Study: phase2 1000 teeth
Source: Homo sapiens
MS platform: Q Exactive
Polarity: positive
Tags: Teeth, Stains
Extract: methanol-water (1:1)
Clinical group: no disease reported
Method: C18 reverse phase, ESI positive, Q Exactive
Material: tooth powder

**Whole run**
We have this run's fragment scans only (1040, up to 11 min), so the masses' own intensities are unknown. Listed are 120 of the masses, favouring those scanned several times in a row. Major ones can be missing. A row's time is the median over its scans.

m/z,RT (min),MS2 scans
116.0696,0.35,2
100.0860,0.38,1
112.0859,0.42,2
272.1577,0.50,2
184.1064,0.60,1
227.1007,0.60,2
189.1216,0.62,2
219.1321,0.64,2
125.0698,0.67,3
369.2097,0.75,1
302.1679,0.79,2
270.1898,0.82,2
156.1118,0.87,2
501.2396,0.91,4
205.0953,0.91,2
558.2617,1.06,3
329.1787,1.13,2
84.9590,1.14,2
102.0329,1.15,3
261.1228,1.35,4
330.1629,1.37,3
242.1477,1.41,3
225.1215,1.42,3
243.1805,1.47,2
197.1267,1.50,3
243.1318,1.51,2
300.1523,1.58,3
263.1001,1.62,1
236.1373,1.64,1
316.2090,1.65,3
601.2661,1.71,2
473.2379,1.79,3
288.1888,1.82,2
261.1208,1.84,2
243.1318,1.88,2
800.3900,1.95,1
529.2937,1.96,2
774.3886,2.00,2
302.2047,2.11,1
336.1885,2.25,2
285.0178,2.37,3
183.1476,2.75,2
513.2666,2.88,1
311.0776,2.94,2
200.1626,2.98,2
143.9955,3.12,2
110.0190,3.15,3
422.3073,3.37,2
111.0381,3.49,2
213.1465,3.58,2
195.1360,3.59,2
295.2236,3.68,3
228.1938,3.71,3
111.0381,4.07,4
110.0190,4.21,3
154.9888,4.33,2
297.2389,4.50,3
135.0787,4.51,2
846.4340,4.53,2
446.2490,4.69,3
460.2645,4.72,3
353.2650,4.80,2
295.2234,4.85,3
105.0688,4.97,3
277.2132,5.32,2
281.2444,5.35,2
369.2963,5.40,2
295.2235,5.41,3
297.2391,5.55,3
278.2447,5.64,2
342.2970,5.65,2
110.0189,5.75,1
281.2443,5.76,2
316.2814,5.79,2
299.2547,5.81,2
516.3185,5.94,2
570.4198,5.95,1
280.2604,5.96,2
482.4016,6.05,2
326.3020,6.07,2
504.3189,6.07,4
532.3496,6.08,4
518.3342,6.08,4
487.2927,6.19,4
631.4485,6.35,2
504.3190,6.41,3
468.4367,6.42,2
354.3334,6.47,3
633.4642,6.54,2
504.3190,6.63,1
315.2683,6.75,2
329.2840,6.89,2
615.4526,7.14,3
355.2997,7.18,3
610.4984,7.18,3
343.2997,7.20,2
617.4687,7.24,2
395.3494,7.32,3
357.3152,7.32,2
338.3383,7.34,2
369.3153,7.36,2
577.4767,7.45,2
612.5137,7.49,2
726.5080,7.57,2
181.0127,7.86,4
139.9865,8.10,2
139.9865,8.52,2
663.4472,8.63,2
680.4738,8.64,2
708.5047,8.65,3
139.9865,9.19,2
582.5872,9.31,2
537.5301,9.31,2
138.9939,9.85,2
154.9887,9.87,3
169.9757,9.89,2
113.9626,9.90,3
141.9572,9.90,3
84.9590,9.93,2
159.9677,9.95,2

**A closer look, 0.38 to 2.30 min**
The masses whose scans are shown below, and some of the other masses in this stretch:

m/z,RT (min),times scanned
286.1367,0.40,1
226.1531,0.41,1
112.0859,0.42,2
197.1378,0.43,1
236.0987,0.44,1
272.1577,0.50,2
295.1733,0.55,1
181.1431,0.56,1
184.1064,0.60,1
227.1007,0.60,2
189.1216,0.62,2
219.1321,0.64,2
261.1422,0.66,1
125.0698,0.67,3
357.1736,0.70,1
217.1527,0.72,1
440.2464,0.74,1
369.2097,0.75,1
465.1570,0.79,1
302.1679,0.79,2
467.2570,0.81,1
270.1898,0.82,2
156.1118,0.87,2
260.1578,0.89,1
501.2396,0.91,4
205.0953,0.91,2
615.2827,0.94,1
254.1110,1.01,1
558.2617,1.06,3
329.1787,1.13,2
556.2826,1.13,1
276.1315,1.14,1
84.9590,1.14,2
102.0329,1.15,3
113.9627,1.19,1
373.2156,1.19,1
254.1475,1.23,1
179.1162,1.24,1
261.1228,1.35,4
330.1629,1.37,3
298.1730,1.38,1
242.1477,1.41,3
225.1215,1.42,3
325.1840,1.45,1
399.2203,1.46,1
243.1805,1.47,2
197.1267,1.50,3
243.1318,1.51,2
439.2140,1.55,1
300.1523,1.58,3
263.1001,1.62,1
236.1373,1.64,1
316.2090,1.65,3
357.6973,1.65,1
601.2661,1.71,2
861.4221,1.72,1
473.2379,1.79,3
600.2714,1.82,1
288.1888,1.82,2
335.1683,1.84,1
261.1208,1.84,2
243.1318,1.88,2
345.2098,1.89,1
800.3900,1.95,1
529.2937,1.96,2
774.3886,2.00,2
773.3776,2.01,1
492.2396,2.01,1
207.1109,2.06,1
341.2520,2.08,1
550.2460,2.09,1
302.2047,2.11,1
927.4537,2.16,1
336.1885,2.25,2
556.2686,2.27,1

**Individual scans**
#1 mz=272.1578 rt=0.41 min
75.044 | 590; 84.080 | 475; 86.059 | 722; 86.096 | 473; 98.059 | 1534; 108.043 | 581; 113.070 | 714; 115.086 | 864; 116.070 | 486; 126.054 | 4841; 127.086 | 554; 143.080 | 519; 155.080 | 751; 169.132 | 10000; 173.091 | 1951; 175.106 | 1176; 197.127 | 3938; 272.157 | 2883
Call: C12H22N3O4+; most likely C12H21N3O4 as [M+H]+. No structure assigned. A better scan would help confirm this.
Peaks: m/z 272.157 precursor; m/z 197.127 C10H17N2O2+ loss of C2H5NO2; m/z 175.106 C7H15N2O3+ loss of C5H7NO; m/z 173.091 C7H13N2O3+ loss of C5H9NO; m/z 169.132 C9H17N2O+; m/z 155.080 C7H11N2O2+; m/z 143.080 C6H11N2O2+; m/z 127.086 C6H11N2O+; m/z 126.054 C6H8NO2+; m/z 116.070 C5H10NO2+; m/z 115.086 C5H11N2O+; m/z 113.070 C5H9N2O+; m/z 108.043 C6H6NO+; m/z 98.059 C5H8NO+; m/z 86.096 C5H12N+; m/z 86.059 C4H8NO+; m/z 84.080 C5H10N+; m/z 75.044 C3H7O2+
Candidates for C12H21N3O4 [M+H]+, with the chance of each: Val-Gly-Pro, CC(C)C(N)C(=O)NCC(=O)N1CCCC1C(=O)O, p=0.21; something else, p=0.79

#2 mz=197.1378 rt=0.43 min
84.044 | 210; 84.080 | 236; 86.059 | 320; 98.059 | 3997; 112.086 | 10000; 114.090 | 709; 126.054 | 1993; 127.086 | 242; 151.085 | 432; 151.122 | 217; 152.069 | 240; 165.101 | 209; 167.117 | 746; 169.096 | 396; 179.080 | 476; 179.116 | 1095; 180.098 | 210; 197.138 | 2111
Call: C9H17N4O+; most likely C9H16N4O as [M+H]+. No structure assigned.
Peaks: m/z 197.138 precursor; m/z 151.085 C8H11N2O+ loss of CH6N2; m/z 112.086 C5H10N3+ loss of C4H7NO; m/z 98.059 C5H8NO+ loss of C4H9N3

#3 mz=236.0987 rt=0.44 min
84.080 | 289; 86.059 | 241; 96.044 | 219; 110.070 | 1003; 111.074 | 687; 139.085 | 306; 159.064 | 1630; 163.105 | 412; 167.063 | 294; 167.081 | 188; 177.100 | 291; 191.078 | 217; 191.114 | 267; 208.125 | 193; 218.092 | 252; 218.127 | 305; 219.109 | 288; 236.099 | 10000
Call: Best ion formula, uncertain: C9H15N3NaO3+. Another ion of the same compound would help confirm this.
Peaks: m/z 236.099 precursor; m/z 191.078 C8H12N2NaO2+ loss of CH3NO; m/z 167.081 C8H11N2O2+ loss of CH4NNaO; m/z 159.064 C8H10NNaO+•; m/z 139.085 C7H11N2O+ loss of C2H4NNaO2; m/z 110.070 C5H8N3+; m/z 96.044 C5H6NO+; m/z 86.059 C4H8NO+; m/z 84.080 C5H10N+

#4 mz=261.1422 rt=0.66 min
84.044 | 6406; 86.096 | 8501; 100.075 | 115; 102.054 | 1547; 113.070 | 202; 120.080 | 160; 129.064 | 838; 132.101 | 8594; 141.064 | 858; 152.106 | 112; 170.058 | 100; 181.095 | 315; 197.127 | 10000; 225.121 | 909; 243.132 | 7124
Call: C11H21N2O5+; most likely C11H20N2O5 as [M+H]+. No structure assigned. Class: Carboxylic acids and derivatives.
Peaks: m/z 243.132 C11H19N2O4+ loss of H2O; m/z 225.121 C11H17N2O3+ loss of 2 H2O; m/z 197.127 C10H17N2O2+ loss of CH2O2 + H2O; m/z 141.064 C6H9N2O2+; m/z 132.101 C6H14NO2+; m/z 129.064 C5H9N2O2+; m/z 102.054 C4H8NO2+; m/z 86.096 C5H12N+; m/z 84.044 C4H6NO+
Candidates for C11H20N2O5 [M+H]+, with the chance of each: Glu-Leu, CC(C)CC(NC(=O)C(N)CCC(=O)O)C(=O)O, p=0.50; glutamylisoleucine, CCC(C)C(NC(=O)C(N)CCC(=O)O)C(=O)O, p=0.04; something else, p=0.46

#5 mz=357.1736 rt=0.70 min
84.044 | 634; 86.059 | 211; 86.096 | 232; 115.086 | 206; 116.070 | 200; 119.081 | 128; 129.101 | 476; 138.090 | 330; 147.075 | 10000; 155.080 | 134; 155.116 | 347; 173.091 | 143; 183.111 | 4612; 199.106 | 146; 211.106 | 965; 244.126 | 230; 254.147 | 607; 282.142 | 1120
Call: C15H25N4O6+; most likely C15H24N4O6 as [M+H]+. No structure assigned.
Peaks: m/z 282.142 C13H20N3O4+ loss of C2H5NO2; m/z 254.147 C12H20N3O3+; m/z 211.106 C10H15N2O3+; m/z 183.111 C9H15N2O2+; m/z 147.075 C5H11N2O3+; m/z 129.101 C6H13N2O+; m/z 84.044 C4H6NO+
Candidates for C15H24N4O6 [M+H]+, with the chance of each: CC(NC(=O)C(NC(=O)C1CCC(=O)N1)C(C)C)C(=O)NCC(=O)O (in silico), p=0.10; something else, p=0.90

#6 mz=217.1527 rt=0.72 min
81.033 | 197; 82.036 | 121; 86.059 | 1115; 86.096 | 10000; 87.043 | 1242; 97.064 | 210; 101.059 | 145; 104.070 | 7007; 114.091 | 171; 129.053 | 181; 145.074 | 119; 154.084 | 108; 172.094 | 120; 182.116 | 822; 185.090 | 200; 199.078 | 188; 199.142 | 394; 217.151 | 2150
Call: The ion is C10H21N2O3+. Class: Carboxylic acids and derivatives.
Peaks: m/z 217.151 precursor; m/z 182.116 C10H16NO2+ loss of H2O + NH3; m/z 104.070 C4H10NO2+; m/z 87.043 C4H7O2+; m/z 86.096 C5H12N+; m/z 86.059 C4H8NO+

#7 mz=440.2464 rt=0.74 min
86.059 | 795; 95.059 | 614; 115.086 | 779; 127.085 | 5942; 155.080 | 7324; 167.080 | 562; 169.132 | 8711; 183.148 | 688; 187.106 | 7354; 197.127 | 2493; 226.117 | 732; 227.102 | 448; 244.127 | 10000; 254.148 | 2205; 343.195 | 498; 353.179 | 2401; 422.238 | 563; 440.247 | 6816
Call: C20H34N5O6+; most likely C20H33N5O6 as [M+H]+. No structure assigned. Class: Polypeptides.
Peaks: m/z 440.247 precursor; m/z 353.179 C16H25N4O5+ loss of C4H9NO; m/z 343.195 C15H27N4O5+ loss of C5H7NO; m/z 254.148 C12H20N3O3+; m/z 244.127 C10H18N3O4+; m/z 226.117 C10H16N3O3+; m/z 197.127 C10H17N2O2+; m/z 187.106 C8H15N2O3+; m/z 183.148 C10H19N2O+; m/z 169.132 C9H17N2O+; m/z 167.080 C8H11N2O2+; m/z 155.080 C7H11N2O2+; m/z 127.085 C6H11N2O+; m/z 115.086 C5H11N2O+; m/z 95.059 C5H7N2+; m/z 86.059 C4H8NO+
Candidates for C20H33N5O6 [M+H]+, with the chance of each: CC(NC(=O)C1CCCN1C(=O)CNC(=O)C(NC(=O)C1CCCN1)C(C)C)C(=O)O (in silico), p=0.20; something else, p=0.80

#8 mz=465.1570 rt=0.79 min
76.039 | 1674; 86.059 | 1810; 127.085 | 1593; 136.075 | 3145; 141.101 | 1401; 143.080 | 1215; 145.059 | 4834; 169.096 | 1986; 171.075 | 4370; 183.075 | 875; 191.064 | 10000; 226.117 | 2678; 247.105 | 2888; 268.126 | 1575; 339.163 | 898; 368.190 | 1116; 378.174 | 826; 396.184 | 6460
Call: Best ion formula, uncertain: C20H25N4O9+.
Peaks: m/z 268.126 C12H18N3O4+; m/z 247.105 C13H15N2O3+; m/z 226.117 C10H16N3O3+; m/z 191.064 C6H11N2O5+; m/z 183.075 C8H11N2O3+; m/z 171.075 C7H11N2O3+; m/z 169.096 C8H13N2O2+; m/z 145.059 C5H9N2O3+; m/z 143.080 C6H11N2O2+; m/z 141.101 C7H13N2O+; m/z 136.075 C8H10NO+; m/z 127.085 C6H11N2O+; m/z 86.059 C4H8NO+; m/z 76.039 C2H6NO2+

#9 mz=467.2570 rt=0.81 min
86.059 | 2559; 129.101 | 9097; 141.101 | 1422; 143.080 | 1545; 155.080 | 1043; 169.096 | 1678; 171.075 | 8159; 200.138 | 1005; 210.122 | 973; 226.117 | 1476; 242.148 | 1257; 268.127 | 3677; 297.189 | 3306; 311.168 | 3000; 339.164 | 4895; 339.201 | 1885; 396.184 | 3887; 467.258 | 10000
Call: C21H35N6O6+; most likely C21H34N6O6 as [M+H]+. No structure assigned.
Peaks: m/z 467.258 precursor; m/z 396.184 C17H26N5O6+ loss of C4H9N; m/z 339.201 C18H29NO5+•; m/z 339.164 C15H23N4O5+; m/z 311.168 C14H23N4O4+; m/z 297.189 C14H25N4O3+; m/z 268.127 C12H18N3O4+; m/z 242.148 C11H20N3O3+; m/z 226.117 C10H16N3O3+; m/z 210.122 C10H16N3O2+; m/z 200.138 C9H18N3O2+; m/z 171.075 C7H11N2O3+; m/z 169.096 C8H13N2O2+; m/z 155.080 C7H11N2O2+; m/z 143.080 C6H11N2O2+; m/z 141.101 C7H13N2O+; m/z 129.101 C6H13N2O+; m/z 86.059 C4H8NO+

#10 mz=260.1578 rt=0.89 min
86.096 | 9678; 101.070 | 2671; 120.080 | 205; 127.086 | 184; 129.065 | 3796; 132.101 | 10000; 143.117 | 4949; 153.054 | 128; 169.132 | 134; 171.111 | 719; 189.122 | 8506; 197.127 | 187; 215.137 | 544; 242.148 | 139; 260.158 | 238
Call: C11H22N3O4+; most likely C11H21N3O4 as [M+H]+. No structure assigned. Class: Polypeptides.
Peaks: m/z 260.158 precursor; m/z 215.137 C10H19N2O3+ loss of CH3NO; m/z 189.122 C8H17N2O3+ loss of C3H5NO; m/z 171.111 C8H15N2O2+ loss of C3H7NO2; m/z 143.117 C7H15N2O+; m/z 132.101 C6H14NO2+; m/z 129.065 C5H9N2O2+; m/z 101.070 C4H9N2O+; m/z 86.096 C5H12N+
Candidates for C11H21N3O4 [M+H]+, with the chance of each: Ala-Gly-Leu, CC(C)CC(NC(=O)CNC(=O)C(C)N)C(=O)O, p=0.45; Ala-Gly-Ile, CCC(C)C(NC(=O)CNC(=O)C(C)N)C(=O)O, p=0.07; something else, p=0.48

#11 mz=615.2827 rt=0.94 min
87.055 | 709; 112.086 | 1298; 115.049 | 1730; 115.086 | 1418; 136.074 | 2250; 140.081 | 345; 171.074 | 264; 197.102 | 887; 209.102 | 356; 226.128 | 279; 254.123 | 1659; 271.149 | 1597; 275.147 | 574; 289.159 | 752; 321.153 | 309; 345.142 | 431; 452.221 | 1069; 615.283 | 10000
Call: C28H39N8O8+; most likely C28H38N8O8 as [M+H]+. No structure assigned. Class: Polypeptides.
Peaks: m/z 615.283 precursor; m/z 452.221 C19H30N7O6+; m/z 289.159 C10H21N6O4+; m/z 271.149 C10H19N6O3+; m/z 254.123 C10H16N5O3+; m/z 226.128 C9H16N5O2+; m/z 209.102 C9H13N4O2+; m/z 197.102 C8H13N4O2+; m/z 171.074 C7H11N2O3+; m/z 140.081 C6H10N3O+; m/z 136.074 C8H10NO+; m/z 115.086 C5H11N2O+; m/z 115.049 C4H7N2O2+; m/z 112.086 C5H10N3+; m/z 87.055 C3H7N2O+

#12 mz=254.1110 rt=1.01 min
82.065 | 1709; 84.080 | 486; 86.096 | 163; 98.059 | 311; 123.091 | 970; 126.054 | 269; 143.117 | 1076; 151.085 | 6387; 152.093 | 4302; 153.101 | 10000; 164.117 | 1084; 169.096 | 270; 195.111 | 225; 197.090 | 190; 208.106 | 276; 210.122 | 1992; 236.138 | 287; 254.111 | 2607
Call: The ion is C11H16N3O4+.
Peaks: m/z 254.111 precursor; m/z 210.122 C10H16N3O2+ loss of CO2; m/z 164.117 C9H14N3+ loss of C2H2O4; m/z 153.101 C8H13N2O+; m/z 152.093 C8H12N2O+•; m/z 151.085 C8H11N2O+; m/z 123.091 C7H11N2+; m/z 84.080 C5H10N+; m/z 82.065 C5H8N+

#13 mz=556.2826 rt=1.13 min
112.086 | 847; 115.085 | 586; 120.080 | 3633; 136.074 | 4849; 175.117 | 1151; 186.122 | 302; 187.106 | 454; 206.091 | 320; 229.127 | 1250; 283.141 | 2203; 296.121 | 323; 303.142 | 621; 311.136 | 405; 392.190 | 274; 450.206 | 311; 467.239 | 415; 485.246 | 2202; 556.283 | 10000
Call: C27H38N7O6+; most likely C27H37N7O6 as [M+H]+. No structure assigned. Class: Polypeptides.
Peaks: m/z 556.283 precursor; m/z 485.246 C24H33N6O5+ loss of C3H5NO; m/z 450.206 C19H28N7O6+; m/z 392.190 C18H26N5O5+; m/z 311.136 C18H19N2O3+; m/z 303.142 C15H19N4O3+; m/z 296.121 C13H18N3O5+; m/z 283.141 C17H19N2O2+; m/z 229.127 C9H17N4O3+; m/z 206.091 C10H12N3O2+; m/z 187.106 C8H15N2O3+; m/z 186.122 C8H16N3O2+; m/z 175.117 C6H15N4O2+; m/z 136.074 C8H10NO+; m/z 120.080 C8H10N+; m/z 115.085 C5H11N2O+; m/z 112.086 C5H10N3+
Candidates for C27H37N7O6 [M+H]+, with the chance of each: CC(NC(=O)C(CCCNC(=N)N)NC(=O)C(Cc1ccc(O)cc1)NC(=O)C(N)Cc1ccccc1)C(=O)O (in silico), p=0.18; something else, p=0.82

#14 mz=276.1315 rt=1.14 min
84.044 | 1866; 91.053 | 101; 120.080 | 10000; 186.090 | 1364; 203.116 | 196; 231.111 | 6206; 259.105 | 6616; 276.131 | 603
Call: The ion is C14H18N3O3+. Class: Carboxylic acids and derivatives.
Peaks: m/z 276.131 precursor; m/z 259.105 C14H15N2O3+ loss of NH3; m/z 231.111 C13H15N2O2+ loss of CH3NO; m/z 186.090 C12H12NO+ loss of C2H6N2O2; m/z 120.080 C8H10N+; m/z 84.044 C4H6NO+

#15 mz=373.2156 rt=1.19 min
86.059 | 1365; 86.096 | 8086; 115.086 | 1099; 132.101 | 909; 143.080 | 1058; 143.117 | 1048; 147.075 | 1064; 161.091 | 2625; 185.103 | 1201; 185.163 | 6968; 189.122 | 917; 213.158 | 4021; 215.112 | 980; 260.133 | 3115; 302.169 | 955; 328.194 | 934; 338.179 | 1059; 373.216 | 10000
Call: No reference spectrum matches. Candidate ion formulas, none certain: C15H29N6O5+ 0.84. Top candidate: [M+H]+ of C15H28N6O5. Under C15H29N6O5+: fragments: 338.179 C15H24N5O4+, 328.194 C14H26N5O4+, 302.169 C13H24N3O5+, 260.133 C9H18N5O4+, 215.112 C8H15N4O3+, 213.158 C11H21N2O2+, 189.122 C8H17N2O3+, 185.163 C10H21N2O+, 161.091 C6H13N2O3+, 147.075 C5H11N2O3+, 143.117 C7H15N2O+, 143.080 C6H11N2O2+, 132.101 C6H14NO2+, 115.086 C5H11N2O+, 86.096 C5H12N+, 86.059 C4H8NO+. Mass differences fit H2O + NH3 to 338.179, CH3NO to 328.194.

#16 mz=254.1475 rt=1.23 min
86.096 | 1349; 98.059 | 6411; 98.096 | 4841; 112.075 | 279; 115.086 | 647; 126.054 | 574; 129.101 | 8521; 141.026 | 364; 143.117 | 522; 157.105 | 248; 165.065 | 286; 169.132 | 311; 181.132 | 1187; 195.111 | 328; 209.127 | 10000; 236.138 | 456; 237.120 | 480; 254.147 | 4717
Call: Best ion formula, uncertain: C12H20N3O3+.
Peaks: m/z 254.147 precursor; m/z 237.120 C12H17N2O3+ loss of NH3; m/z 236.138 C12H18N3O2+ loss of H2O; m/z 209.127 C11H17N2O2+ loss of CH3NO; m/z 181.132 C10H17N2O+ loss of C2H3NO2; m/z 143.117 C7H15N2O+; m/z 129.101 C6H13N2O+; m/z 126.054 C6H8NO2+; m/z 115.086 C5H11N2O+; m/z 98.096 C6H12N+; m/z 98.059 C5H8NO+; m/z 86.096 C5H12N+

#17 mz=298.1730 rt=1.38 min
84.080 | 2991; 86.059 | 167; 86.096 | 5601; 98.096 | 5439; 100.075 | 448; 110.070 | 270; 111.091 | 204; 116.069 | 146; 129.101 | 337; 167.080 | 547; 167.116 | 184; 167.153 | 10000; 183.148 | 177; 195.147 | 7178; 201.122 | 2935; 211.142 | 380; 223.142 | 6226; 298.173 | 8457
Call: Best ion formula, uncertain: C14H24N3O4+.
Peaks: m/z 298.173 precursor; m/z 223.142 C12H19N2O2+ loss of C2H5NO2; m/z 201.122 C9H17N2O3+ loss of C5H7NO; m/z 195.147 C11H19N2O+; m/z 167.153 C10H19N2+; m/z 167.080 C8H11N2O2+; m/z 100.075 C5H10NO+; m/z 98.096 C6H12N+; m/z 86.096 C5H12N+; m/z 84.080 C5H10N+

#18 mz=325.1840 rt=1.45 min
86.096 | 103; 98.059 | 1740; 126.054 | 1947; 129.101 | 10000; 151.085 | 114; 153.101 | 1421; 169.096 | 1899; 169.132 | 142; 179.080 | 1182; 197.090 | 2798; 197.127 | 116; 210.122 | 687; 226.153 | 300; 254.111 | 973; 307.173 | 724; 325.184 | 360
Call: C15H25N4O4+; most likely C15H24N4O4 as [M+H]+. No structure assigned. Class: Carboxylic acids and derivatives.
Peaks: m/z 325.184 precursor; m/z 307.173 C15H23N4O3+ loss of H2O; m/z 254.111 C11H16N3O4+ loss of C4H9N; m/z 210.122 C10H16N3O2+; m/z 197.090 C9H13N2O3+; m/z 179.080 C9H11N2O2+; m/z 169.096 C8H13N2O2+; m/z 153.101 C8H13N2O+; m/z 129.101 C6H13N2O+; m/z 126.054 C6H8NO2+; m/z 98.059 C5H8NO+
Candidates for C15H24N4O4 [M+H]+, with the chance of each: CC(NC(=O)C1CCCN1C=O)C(=O)NCC(=O)N1CCCC1 (in silico), p=0.16; something else, p=0.84

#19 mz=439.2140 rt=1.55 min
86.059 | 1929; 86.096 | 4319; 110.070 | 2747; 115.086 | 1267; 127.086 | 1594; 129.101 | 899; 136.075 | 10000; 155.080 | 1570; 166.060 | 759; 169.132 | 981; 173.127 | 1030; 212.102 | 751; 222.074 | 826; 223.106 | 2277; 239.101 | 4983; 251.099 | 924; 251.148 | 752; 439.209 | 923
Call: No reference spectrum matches. Candidate ion formulas, none certain: C20H31N4O7+ 0.16. By mass alone: 173.127 C8H17N2O2+, 169.132 C9H17N2O+, 155.080 C7H11N2O2+, 136.075 C8H10NO+, 129.101 C6H13N2O+, 127.086 C6H11N2O+, 115.086 C5H11N2O+, 110.070 C5H8N3+, 86.096 C5H12N+, 86.059 C4H8NO+.

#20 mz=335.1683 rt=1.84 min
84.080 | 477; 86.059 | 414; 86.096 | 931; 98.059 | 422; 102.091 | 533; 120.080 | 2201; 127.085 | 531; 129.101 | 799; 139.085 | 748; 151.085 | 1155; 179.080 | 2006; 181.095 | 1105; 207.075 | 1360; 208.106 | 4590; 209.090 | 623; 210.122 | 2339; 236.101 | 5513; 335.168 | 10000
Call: C16H23N4O4+; most likely C16H22N4O4 as [M+H]+. No structure assigned.
Peaks: m/z 335.168 precursor; m/z 236.101 C11H14N3O3+ loss of C5H9NO; m/z 210.122 C10H16N3O2+; m/z 209.090 C10H13N2O3+; m/z 208.106 C10H14N3O2+; m/z 207.075 C10H11N2O3+; m/z 181.095 C9H13N2O2+; m/z 179.080 C9H11N2O2+; m/z 151.085 C8H11N2O+; m/z 139.085 C7H11N2O+; m/z 129.101 C6H13N2O+; m/z 127.085 C6H11N2O+; m/z 120.080 C8H10N+; m/z 102.091 C5H12NO+; m/z 98.059 C5H8NO+; m/z 86.096 C5H12N+; m/z 86.059 C4H8NO+; m/z 84.080 C5H10N+

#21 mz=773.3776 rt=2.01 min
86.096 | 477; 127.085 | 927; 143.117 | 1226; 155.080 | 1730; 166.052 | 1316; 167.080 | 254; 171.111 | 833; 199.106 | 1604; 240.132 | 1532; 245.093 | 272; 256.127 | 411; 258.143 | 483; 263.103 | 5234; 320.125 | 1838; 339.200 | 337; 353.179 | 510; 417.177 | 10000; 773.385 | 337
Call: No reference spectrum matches. No confident formula. By mass alone: 171.111 C8H15N2O2+, 155.080 C7H11N2O2+, 143.117 C7H15N2O+, 127.085 C6H11N2O+.

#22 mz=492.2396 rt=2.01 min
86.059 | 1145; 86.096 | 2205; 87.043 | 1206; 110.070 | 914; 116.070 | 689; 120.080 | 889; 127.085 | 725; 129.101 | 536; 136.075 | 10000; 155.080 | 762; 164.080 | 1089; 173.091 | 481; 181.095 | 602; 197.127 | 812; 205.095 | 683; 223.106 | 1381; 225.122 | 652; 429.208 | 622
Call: C23H34N5O7+; most likely C23H33N5O7 as [M+H]+. No structure assigned. A better scan would help confirm this.
Peaks: m/z 225.122 C11H17N2O3+; m/z 223.106 C11H15N2O3+; m/z 205.095 C11H13N2O2+; m/z 197.127 C10H17N2O2+; m/z 181.095 C9H13N2O2+; m/z 173.091 C7H13N2O3+; m/z 164.080 C8H10N3O+; m/z 155.080 C7H11N2O2+; m/z 136.075 C8H10NO+; m/z 129.101 C6H13N2O+; m/z 127.085 C6H11N2O+; m/z 120.080 C8H10N+; m/z 116.070 C5H10NO2+; m/z 110.070 C5H8N3+; m/z 87.043 C4H7O2+; m/z 86.096 C5H12N+; m/z 86.059 C4H8NO+
Candidates for C23H33N5O7 [M+H]+, with the chance of each: CC(C)CC(NC(=O)C1CCC(=O)N1)C(=O)NC(CO)C(=O)NC(Cc1ccc(O)cc1)C(N)=O (in silico), p=0.10; something else, p=0.90

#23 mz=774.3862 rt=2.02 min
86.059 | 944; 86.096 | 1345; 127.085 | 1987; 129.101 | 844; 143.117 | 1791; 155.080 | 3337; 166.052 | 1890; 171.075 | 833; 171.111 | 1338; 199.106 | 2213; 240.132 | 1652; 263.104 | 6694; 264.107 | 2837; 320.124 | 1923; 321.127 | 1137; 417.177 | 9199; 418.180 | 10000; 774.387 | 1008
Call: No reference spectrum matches. No confident formula. By mass alone: 171.111 C8H15N2O2+, 171.075 C7H11N2O3+, 155.080 C7H11N2O2+, 143.117 C7H15N2O+, 129.101 C6H13N2O+, 127.085 C6H11N2O+, 86.096 C5H12N+, 86.059 C4H8NO+.

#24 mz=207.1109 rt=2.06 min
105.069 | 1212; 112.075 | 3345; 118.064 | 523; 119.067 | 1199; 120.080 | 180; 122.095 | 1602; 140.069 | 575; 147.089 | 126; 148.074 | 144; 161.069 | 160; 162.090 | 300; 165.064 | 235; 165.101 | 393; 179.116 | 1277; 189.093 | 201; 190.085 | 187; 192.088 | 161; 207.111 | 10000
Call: The ion is C11H15N2O2+.
Peaks: m/z 207.111 precursor; m/z 190.085 C11H12NO2+ loss of NH3; m/z 179.116 C10H15N2O+ loss of CO; m/z 165.101 C9H13N2O+ loss of C2H2O; m/z 165.064 C8H9N2O2+ loss of C3H6; m/z 162.090 C10H12NO+ loss of CH3NO; m/z 161.069 C9H9N2O+ loss of C2H6O; m/z 148.074 C9H10NO+ loss of C2H5NO; m/z 140.069 C7H10NO2+ loss of C4H5N; m/z 122.095 C8H12N+ loss of C3H3NO2; m/z 120.080 C8H10N+ loss of C3H5NO2; m/z 118.064 C8H8N+ loss of C3H7NO2; m/z 112.075 C6H10NO+ loss of C5H5NO; m/z 105.069 C8H9+

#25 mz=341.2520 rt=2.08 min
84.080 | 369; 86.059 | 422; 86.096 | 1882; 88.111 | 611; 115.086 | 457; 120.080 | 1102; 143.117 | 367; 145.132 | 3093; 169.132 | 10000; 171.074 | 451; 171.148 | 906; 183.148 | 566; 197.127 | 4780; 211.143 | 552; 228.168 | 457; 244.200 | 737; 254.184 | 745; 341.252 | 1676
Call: C17H33N4O3+; most likely C17H32N4O3 as [M+H]+. No structure assigned.
Peaks: m/z 341.252 precursor; m/z 254.184 C13H24N3O2+ loss of C4H9NO; m/z 244.200 C12H26N3O2+ loss of C5H7NO; m/z 228.168 C11H22N3O2+; m/z 211.143 C11H19N2O2+; m/z 197.127 C10H17N2O2+; m/z 183.148 C10H19N2O+; m/z 171.148 C9H19N2O+; m/z 171.074 C7H11N2O3+; m/z 169.132 C9H17N2O+; m/z 145.132 C7H17N2O+; m/z 120.080 C8H10N+; m/z 115.086 C5H11N2O+; m/z 88.111 C5H14N+; m/z 86.096 C5H12N+; m/z 86.059 C4H8NO+

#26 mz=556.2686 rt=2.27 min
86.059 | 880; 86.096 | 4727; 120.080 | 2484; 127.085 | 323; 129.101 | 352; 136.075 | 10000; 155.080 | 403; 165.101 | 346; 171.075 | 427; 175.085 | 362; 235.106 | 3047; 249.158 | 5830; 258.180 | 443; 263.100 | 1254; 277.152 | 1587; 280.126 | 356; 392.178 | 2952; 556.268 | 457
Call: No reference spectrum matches. No confident formula. By mass alone: 136.075 C8H10NO+, 120.080 C8H10N+, 86.096 C5H12N+, 86.059 C4H8NO+.

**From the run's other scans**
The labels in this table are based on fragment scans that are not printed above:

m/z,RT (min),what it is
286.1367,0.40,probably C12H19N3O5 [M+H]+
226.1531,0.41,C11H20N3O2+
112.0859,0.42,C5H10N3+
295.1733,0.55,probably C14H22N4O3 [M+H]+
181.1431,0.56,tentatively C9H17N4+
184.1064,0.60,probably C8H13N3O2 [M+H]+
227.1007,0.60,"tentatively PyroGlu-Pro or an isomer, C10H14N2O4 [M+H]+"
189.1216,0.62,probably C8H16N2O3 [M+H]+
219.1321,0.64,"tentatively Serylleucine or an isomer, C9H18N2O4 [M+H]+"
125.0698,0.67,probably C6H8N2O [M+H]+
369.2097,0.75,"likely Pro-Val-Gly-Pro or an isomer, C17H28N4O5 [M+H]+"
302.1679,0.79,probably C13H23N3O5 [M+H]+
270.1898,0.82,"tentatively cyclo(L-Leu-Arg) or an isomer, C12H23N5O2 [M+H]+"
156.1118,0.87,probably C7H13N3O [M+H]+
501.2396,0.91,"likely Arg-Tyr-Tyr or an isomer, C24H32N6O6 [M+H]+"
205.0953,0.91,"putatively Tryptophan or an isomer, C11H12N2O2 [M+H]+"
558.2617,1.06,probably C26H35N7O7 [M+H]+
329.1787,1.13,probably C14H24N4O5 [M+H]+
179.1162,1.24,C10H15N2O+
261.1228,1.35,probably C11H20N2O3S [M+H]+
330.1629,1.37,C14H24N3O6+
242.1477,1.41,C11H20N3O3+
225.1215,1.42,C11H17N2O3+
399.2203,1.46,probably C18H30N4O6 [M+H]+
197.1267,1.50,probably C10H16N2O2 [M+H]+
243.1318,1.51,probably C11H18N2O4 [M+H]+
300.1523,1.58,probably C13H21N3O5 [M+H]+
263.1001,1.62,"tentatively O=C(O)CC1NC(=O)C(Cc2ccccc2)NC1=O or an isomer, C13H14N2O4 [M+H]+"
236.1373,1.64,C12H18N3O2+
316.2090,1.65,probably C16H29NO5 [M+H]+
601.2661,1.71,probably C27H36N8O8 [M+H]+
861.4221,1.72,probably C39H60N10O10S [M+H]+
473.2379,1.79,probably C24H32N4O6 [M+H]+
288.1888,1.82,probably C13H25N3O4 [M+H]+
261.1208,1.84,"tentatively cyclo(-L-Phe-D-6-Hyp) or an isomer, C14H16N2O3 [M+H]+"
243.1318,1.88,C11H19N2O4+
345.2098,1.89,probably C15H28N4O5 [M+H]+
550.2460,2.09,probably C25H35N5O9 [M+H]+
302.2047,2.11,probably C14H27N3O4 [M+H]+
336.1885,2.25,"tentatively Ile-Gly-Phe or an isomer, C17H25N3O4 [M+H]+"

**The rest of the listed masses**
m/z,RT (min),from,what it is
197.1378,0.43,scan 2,probably C9H16N4O [M+H]+
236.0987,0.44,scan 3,tentatively C9H15N3NaO3+
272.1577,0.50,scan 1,probably C12H21N3O4 [M+H]+
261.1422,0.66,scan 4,probably C11H20N2O5 [M+H]+
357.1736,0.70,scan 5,probably C15H24N4O6 [M+H]+
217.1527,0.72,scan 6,C10H21N2O3+
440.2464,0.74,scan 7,probably C20H33N5O6 [M+H]+
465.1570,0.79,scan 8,tentatively C20H25N4O9+
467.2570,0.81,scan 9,probably C21H34N6O6 [M+H]+
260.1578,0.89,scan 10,probably C11H21N3O4 [M+H]+
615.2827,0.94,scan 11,probably C28H38N8O8 [M+H]+
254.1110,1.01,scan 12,C11H16N3O4+
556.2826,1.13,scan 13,probably C27H37N7O6 [M+H]+
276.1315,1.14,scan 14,C14H18N3O3+
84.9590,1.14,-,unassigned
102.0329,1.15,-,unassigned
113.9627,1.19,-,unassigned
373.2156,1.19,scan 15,unassigned
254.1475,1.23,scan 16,tentatively C12H20N3O3+
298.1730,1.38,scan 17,tentatively C14H24N3O4+
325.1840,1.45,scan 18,probably C15H24N4O4 [M+H]+
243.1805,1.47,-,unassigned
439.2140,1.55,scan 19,unassigned
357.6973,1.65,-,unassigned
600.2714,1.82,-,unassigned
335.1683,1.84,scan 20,probably C16H22N4O4 [M+H]+
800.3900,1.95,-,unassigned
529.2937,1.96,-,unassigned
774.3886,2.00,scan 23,unassigned
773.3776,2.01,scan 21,unassigned
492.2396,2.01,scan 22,probably C23H33N5O7 [M+H]+
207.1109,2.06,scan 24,C11H15N2O2+
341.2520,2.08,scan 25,probably C17H32N4O3 [M+H]+
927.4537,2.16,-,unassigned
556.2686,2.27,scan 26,unassigned